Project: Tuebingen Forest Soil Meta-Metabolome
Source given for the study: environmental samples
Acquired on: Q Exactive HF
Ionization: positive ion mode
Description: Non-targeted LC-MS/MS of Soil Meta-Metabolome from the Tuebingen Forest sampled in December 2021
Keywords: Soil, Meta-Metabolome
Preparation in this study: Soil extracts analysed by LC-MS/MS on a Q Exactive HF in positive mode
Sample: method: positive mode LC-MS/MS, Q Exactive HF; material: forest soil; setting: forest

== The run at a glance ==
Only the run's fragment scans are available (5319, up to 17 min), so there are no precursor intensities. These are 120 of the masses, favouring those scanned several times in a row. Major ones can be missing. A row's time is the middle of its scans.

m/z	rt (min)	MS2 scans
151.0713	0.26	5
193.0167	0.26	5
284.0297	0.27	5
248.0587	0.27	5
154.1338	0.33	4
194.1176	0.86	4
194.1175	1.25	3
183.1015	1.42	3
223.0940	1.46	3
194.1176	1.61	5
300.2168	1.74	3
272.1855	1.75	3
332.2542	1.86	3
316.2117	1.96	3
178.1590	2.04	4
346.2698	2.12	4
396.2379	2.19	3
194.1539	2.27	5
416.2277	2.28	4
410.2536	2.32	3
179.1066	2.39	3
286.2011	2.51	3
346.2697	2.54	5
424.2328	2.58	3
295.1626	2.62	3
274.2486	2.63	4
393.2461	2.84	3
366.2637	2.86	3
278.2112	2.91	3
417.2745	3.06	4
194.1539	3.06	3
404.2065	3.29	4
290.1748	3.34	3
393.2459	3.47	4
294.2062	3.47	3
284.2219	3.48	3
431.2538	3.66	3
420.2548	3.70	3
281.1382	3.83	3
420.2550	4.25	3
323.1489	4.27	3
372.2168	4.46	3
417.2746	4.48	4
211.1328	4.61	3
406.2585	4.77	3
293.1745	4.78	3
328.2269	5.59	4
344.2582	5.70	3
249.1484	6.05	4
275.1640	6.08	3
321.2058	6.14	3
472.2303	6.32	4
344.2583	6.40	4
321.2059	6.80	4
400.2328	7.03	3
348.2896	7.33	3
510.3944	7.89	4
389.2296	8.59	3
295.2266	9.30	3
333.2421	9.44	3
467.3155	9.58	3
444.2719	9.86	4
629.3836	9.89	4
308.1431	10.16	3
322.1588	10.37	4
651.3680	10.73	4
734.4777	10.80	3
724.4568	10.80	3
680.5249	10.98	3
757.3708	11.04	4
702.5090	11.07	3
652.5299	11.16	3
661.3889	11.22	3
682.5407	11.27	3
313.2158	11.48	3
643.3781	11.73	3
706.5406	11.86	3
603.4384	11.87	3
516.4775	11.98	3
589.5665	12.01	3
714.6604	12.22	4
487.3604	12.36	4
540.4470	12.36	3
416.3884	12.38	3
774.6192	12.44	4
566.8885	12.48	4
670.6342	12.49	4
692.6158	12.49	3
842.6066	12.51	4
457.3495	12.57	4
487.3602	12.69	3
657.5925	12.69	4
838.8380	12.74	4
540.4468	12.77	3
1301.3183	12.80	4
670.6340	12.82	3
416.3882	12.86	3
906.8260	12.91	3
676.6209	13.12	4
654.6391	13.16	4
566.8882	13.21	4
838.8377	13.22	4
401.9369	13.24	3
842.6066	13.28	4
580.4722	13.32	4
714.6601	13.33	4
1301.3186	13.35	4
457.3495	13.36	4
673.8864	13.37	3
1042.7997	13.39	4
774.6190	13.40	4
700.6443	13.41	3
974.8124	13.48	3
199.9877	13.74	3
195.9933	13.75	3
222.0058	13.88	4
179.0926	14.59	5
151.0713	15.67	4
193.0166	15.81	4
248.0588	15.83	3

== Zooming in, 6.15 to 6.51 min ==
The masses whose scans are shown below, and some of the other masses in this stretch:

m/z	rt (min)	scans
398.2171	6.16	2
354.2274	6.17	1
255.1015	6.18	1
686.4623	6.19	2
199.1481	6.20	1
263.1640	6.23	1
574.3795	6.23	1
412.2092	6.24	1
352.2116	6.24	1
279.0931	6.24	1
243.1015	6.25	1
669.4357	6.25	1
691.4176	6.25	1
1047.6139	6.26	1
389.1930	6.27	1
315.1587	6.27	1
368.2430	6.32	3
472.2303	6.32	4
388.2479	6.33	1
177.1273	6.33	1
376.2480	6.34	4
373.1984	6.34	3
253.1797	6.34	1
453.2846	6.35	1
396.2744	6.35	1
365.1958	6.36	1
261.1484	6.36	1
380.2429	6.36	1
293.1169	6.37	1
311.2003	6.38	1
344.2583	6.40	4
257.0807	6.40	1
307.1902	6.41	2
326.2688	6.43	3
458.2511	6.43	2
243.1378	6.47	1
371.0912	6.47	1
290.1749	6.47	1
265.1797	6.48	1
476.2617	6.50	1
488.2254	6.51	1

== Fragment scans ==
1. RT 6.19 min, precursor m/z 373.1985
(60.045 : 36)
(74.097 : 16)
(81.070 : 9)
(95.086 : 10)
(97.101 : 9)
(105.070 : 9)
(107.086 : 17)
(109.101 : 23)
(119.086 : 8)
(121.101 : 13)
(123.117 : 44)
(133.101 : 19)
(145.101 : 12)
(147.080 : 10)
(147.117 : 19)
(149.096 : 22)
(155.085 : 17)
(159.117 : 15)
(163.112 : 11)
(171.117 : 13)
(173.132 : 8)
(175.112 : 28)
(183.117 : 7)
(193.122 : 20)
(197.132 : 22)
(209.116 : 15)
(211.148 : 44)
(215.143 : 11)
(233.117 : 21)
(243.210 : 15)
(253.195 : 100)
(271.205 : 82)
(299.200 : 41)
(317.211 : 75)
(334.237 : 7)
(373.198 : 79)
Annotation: Likely formula C20H30O5 ([M+Na]+, ion C20H30NaO5+). Confidence 0.92.

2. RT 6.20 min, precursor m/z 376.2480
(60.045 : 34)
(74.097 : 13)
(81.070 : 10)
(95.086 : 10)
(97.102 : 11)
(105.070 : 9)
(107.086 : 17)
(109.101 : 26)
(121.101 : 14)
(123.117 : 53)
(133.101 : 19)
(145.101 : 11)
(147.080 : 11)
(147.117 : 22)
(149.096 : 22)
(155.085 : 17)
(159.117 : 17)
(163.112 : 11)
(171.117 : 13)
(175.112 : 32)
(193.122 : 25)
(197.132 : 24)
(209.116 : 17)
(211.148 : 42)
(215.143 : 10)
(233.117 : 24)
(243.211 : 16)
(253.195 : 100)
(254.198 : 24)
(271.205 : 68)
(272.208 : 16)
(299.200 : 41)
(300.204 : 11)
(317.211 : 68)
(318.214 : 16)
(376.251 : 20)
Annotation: Composition C22H34NO4+; not identified further. Confidence 1.00. Likely class: Prenol lipids.

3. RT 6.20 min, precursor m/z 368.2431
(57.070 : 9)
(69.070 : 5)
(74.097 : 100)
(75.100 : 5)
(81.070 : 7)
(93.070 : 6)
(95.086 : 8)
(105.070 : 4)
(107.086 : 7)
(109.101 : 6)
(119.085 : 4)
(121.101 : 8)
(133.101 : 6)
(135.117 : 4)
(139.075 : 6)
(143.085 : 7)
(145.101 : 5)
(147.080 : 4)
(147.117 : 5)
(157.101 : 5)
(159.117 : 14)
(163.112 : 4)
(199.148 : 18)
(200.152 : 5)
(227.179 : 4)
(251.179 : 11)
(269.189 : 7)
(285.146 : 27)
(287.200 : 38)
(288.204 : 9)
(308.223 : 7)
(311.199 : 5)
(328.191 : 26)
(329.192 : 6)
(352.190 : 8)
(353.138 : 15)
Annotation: Composition C20H34NO5+; not identified further. Confidence 0.98.

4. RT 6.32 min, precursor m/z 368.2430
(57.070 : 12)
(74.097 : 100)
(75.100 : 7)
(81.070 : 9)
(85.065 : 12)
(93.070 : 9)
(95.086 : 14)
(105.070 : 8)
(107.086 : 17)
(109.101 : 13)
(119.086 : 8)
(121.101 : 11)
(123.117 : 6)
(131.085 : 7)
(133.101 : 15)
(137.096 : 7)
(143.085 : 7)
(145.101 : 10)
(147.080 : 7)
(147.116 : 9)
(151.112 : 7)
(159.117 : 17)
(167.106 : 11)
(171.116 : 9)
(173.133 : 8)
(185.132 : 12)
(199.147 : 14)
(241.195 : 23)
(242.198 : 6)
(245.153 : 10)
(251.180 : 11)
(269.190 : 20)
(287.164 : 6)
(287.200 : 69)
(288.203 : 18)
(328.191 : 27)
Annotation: Composition C20H34NO5+; not identified further. Confidence 0.98.

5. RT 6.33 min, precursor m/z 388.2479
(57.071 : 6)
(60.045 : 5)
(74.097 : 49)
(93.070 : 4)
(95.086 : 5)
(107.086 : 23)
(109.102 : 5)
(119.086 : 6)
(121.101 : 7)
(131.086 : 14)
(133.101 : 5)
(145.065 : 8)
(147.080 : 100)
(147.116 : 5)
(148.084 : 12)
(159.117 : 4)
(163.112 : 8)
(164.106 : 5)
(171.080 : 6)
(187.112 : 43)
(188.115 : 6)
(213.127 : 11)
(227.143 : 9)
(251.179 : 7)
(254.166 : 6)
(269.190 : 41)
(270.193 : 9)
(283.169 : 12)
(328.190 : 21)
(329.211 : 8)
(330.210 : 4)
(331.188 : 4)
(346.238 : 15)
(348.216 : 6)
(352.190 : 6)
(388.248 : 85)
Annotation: Composition C23H34NO4+; not identified further. Confidence 0.97.

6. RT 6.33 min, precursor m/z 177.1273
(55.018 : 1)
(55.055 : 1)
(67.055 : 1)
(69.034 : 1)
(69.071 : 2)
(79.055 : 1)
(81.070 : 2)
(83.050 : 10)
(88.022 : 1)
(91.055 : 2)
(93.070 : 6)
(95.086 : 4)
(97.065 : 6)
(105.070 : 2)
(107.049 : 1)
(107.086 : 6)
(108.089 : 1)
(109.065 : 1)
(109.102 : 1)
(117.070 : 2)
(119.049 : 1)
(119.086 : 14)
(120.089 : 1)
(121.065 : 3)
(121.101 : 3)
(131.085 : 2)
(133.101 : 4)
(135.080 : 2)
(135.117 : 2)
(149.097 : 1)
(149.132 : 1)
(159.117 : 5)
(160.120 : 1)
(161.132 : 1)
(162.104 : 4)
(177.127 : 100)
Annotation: Composition C12H17O+; not identified further. Confidence 1.00.

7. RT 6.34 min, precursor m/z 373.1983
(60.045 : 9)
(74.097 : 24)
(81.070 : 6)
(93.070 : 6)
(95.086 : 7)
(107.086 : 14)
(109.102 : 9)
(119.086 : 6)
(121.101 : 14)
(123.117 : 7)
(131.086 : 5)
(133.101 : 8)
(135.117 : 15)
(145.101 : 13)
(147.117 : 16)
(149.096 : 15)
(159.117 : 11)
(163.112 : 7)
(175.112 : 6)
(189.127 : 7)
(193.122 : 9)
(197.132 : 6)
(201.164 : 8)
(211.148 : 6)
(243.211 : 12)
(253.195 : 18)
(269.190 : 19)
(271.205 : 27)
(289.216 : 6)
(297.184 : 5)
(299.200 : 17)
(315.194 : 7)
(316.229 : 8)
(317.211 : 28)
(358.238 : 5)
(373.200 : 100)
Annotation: Likely formula C20H30O5 ([M+Na]+, ion C20H30NaO5+). Confidence 0.94.

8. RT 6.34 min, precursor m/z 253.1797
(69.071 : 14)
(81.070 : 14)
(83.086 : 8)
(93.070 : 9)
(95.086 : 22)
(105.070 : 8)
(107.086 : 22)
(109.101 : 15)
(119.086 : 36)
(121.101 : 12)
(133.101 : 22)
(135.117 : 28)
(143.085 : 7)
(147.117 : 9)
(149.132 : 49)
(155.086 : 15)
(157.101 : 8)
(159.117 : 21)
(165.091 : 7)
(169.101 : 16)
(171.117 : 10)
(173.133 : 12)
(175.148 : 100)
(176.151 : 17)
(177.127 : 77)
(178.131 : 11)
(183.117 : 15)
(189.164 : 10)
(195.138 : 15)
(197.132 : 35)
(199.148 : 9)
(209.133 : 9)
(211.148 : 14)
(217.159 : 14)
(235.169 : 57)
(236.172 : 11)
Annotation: Likely formula C15H24O3 ([M+H]+, ion C15H25O3+). Confidence 0.97.

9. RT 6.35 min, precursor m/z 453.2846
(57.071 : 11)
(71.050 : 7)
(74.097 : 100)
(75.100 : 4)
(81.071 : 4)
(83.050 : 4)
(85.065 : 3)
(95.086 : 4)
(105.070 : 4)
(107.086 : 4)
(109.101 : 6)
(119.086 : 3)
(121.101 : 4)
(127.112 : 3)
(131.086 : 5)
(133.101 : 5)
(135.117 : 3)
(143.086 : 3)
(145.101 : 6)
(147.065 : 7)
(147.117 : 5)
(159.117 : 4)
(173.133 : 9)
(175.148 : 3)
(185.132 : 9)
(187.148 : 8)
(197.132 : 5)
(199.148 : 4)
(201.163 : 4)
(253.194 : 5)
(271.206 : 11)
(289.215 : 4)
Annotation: Small ions: 147.065 C6H11O4+, 109.101 C8H13+, 74.097 C4H12N+.

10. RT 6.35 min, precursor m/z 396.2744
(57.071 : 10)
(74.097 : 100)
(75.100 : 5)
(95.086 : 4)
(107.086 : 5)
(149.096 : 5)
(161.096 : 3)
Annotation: Composition C22H38NO5+; not identified further. Confidence 0.99.

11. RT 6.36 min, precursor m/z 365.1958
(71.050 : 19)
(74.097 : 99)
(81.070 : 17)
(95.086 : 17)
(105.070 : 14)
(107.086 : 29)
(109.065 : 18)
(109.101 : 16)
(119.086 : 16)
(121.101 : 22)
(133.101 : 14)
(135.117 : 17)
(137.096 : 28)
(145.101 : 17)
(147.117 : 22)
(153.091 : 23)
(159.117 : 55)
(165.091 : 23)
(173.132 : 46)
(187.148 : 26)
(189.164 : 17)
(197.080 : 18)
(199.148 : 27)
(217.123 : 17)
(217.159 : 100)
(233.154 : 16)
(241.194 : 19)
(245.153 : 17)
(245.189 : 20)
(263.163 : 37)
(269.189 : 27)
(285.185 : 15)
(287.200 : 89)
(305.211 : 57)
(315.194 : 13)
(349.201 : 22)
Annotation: Composition C20H29O6+; not identified further. Confidence 0.99.

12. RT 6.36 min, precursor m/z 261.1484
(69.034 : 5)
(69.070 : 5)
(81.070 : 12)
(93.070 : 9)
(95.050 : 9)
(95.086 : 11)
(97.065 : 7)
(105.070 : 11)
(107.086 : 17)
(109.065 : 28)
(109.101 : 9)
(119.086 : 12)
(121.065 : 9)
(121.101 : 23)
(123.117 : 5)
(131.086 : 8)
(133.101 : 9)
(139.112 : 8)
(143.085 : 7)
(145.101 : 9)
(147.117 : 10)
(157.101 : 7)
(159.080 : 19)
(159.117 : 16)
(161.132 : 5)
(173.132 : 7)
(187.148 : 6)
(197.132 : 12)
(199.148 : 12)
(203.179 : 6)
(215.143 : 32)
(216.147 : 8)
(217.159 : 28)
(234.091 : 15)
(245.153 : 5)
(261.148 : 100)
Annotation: Composition C16H21O3+; not identified further. Confidence 1.00.

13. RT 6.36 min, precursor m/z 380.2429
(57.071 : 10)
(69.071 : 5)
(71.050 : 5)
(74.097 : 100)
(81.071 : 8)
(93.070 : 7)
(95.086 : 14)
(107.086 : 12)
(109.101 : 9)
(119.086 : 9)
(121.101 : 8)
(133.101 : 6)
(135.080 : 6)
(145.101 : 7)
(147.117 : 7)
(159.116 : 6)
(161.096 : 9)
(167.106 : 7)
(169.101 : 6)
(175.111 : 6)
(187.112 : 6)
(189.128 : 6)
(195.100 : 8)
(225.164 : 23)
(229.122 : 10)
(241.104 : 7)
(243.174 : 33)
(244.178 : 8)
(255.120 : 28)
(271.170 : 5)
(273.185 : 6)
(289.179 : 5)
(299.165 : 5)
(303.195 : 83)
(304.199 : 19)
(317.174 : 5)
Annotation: Composition C21H34NO5+; not identified further. Confidence 1.00.

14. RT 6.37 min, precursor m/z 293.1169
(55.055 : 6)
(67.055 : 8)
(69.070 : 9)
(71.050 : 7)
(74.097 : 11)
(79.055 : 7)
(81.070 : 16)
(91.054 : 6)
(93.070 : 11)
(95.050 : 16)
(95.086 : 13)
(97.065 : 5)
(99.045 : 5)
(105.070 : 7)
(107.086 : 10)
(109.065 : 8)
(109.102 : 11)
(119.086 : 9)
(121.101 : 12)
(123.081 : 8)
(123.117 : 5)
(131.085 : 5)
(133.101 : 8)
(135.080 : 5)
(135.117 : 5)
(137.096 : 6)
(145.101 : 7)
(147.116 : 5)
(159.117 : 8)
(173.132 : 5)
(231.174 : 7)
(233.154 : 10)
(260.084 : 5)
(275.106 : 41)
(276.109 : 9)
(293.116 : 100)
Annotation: Composition C19H17O3+; not identified further. Confidence 0.92.

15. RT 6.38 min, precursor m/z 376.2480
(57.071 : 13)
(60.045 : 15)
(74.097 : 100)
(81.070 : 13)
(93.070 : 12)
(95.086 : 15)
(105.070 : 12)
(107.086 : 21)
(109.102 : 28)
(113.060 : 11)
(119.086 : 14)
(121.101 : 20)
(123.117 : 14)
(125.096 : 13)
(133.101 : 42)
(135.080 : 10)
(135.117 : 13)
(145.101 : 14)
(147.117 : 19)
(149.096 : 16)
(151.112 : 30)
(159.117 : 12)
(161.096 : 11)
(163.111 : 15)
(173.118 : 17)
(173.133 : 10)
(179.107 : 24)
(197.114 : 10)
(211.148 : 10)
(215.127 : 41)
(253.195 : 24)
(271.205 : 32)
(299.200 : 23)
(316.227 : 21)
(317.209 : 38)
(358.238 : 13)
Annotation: Composition C22H34NO4+; not identified further. Confidence 0.99.

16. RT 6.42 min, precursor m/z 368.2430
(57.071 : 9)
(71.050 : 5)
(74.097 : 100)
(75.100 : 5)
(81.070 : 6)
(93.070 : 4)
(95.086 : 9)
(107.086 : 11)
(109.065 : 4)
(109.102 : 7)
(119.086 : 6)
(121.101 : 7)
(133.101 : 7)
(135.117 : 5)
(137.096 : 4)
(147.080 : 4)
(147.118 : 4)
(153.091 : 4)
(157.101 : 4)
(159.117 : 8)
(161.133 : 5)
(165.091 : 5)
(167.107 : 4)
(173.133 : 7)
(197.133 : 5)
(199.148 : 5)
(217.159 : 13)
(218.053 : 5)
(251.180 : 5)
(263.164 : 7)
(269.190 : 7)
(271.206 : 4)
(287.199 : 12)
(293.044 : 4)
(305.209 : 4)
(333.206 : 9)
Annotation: Composition C20H34NO5+; not identified further. Confidence 0.98.

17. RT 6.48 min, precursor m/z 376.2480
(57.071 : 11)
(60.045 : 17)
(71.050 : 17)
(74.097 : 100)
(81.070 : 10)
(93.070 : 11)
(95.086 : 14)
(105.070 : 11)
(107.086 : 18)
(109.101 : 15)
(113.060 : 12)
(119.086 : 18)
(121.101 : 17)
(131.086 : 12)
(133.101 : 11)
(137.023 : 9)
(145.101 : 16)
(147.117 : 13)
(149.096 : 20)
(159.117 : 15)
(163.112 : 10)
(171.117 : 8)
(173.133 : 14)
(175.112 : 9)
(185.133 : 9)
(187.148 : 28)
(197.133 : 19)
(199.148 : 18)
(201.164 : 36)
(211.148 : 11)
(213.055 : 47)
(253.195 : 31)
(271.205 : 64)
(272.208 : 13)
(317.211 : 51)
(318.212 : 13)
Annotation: Composition C22H34NO4+; not identified further. Confidence 0.99. Likely class: Prenol lipids.

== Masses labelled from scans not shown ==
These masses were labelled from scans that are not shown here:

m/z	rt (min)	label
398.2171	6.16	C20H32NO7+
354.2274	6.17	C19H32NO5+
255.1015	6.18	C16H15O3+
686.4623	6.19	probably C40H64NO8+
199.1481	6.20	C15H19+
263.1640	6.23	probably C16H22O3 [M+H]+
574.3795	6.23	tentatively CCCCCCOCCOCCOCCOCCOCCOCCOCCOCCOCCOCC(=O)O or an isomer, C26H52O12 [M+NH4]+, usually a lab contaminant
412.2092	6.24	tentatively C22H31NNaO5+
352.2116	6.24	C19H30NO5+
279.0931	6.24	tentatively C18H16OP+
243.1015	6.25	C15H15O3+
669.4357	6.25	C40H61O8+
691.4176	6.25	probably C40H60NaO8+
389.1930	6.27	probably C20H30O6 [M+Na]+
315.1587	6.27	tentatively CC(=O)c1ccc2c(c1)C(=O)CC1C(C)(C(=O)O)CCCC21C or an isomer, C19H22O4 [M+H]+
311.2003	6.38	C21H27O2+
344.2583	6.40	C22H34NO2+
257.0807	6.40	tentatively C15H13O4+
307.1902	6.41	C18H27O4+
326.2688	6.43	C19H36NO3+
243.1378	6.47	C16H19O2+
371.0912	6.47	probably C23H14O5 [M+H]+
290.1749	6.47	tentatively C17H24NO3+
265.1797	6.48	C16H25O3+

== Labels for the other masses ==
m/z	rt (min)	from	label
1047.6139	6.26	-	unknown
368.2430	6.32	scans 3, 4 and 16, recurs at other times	C20H34NO5+ (perhaps background, or a peak's tail)
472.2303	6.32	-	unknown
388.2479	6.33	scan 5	C23H34NO4+
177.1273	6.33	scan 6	C12H17O+
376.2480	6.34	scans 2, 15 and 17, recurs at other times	C22H34NO4+ (perhaps background, or a peak's tail)
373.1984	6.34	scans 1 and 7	probably C20H30O5 [M+Na]+
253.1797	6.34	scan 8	probably C15H24O3 [M+H]+
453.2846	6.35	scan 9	unknown
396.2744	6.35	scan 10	C22H38NO5+
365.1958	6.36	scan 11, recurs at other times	C20H29O6+ (perhaps background, or a peak's tail)
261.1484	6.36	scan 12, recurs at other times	C16H21O3+ (perhaps background, or a peak's tail)
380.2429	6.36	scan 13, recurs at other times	C21H34NO5+ (perhaps background, or a peak's tail)
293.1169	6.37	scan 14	C19H17O3+
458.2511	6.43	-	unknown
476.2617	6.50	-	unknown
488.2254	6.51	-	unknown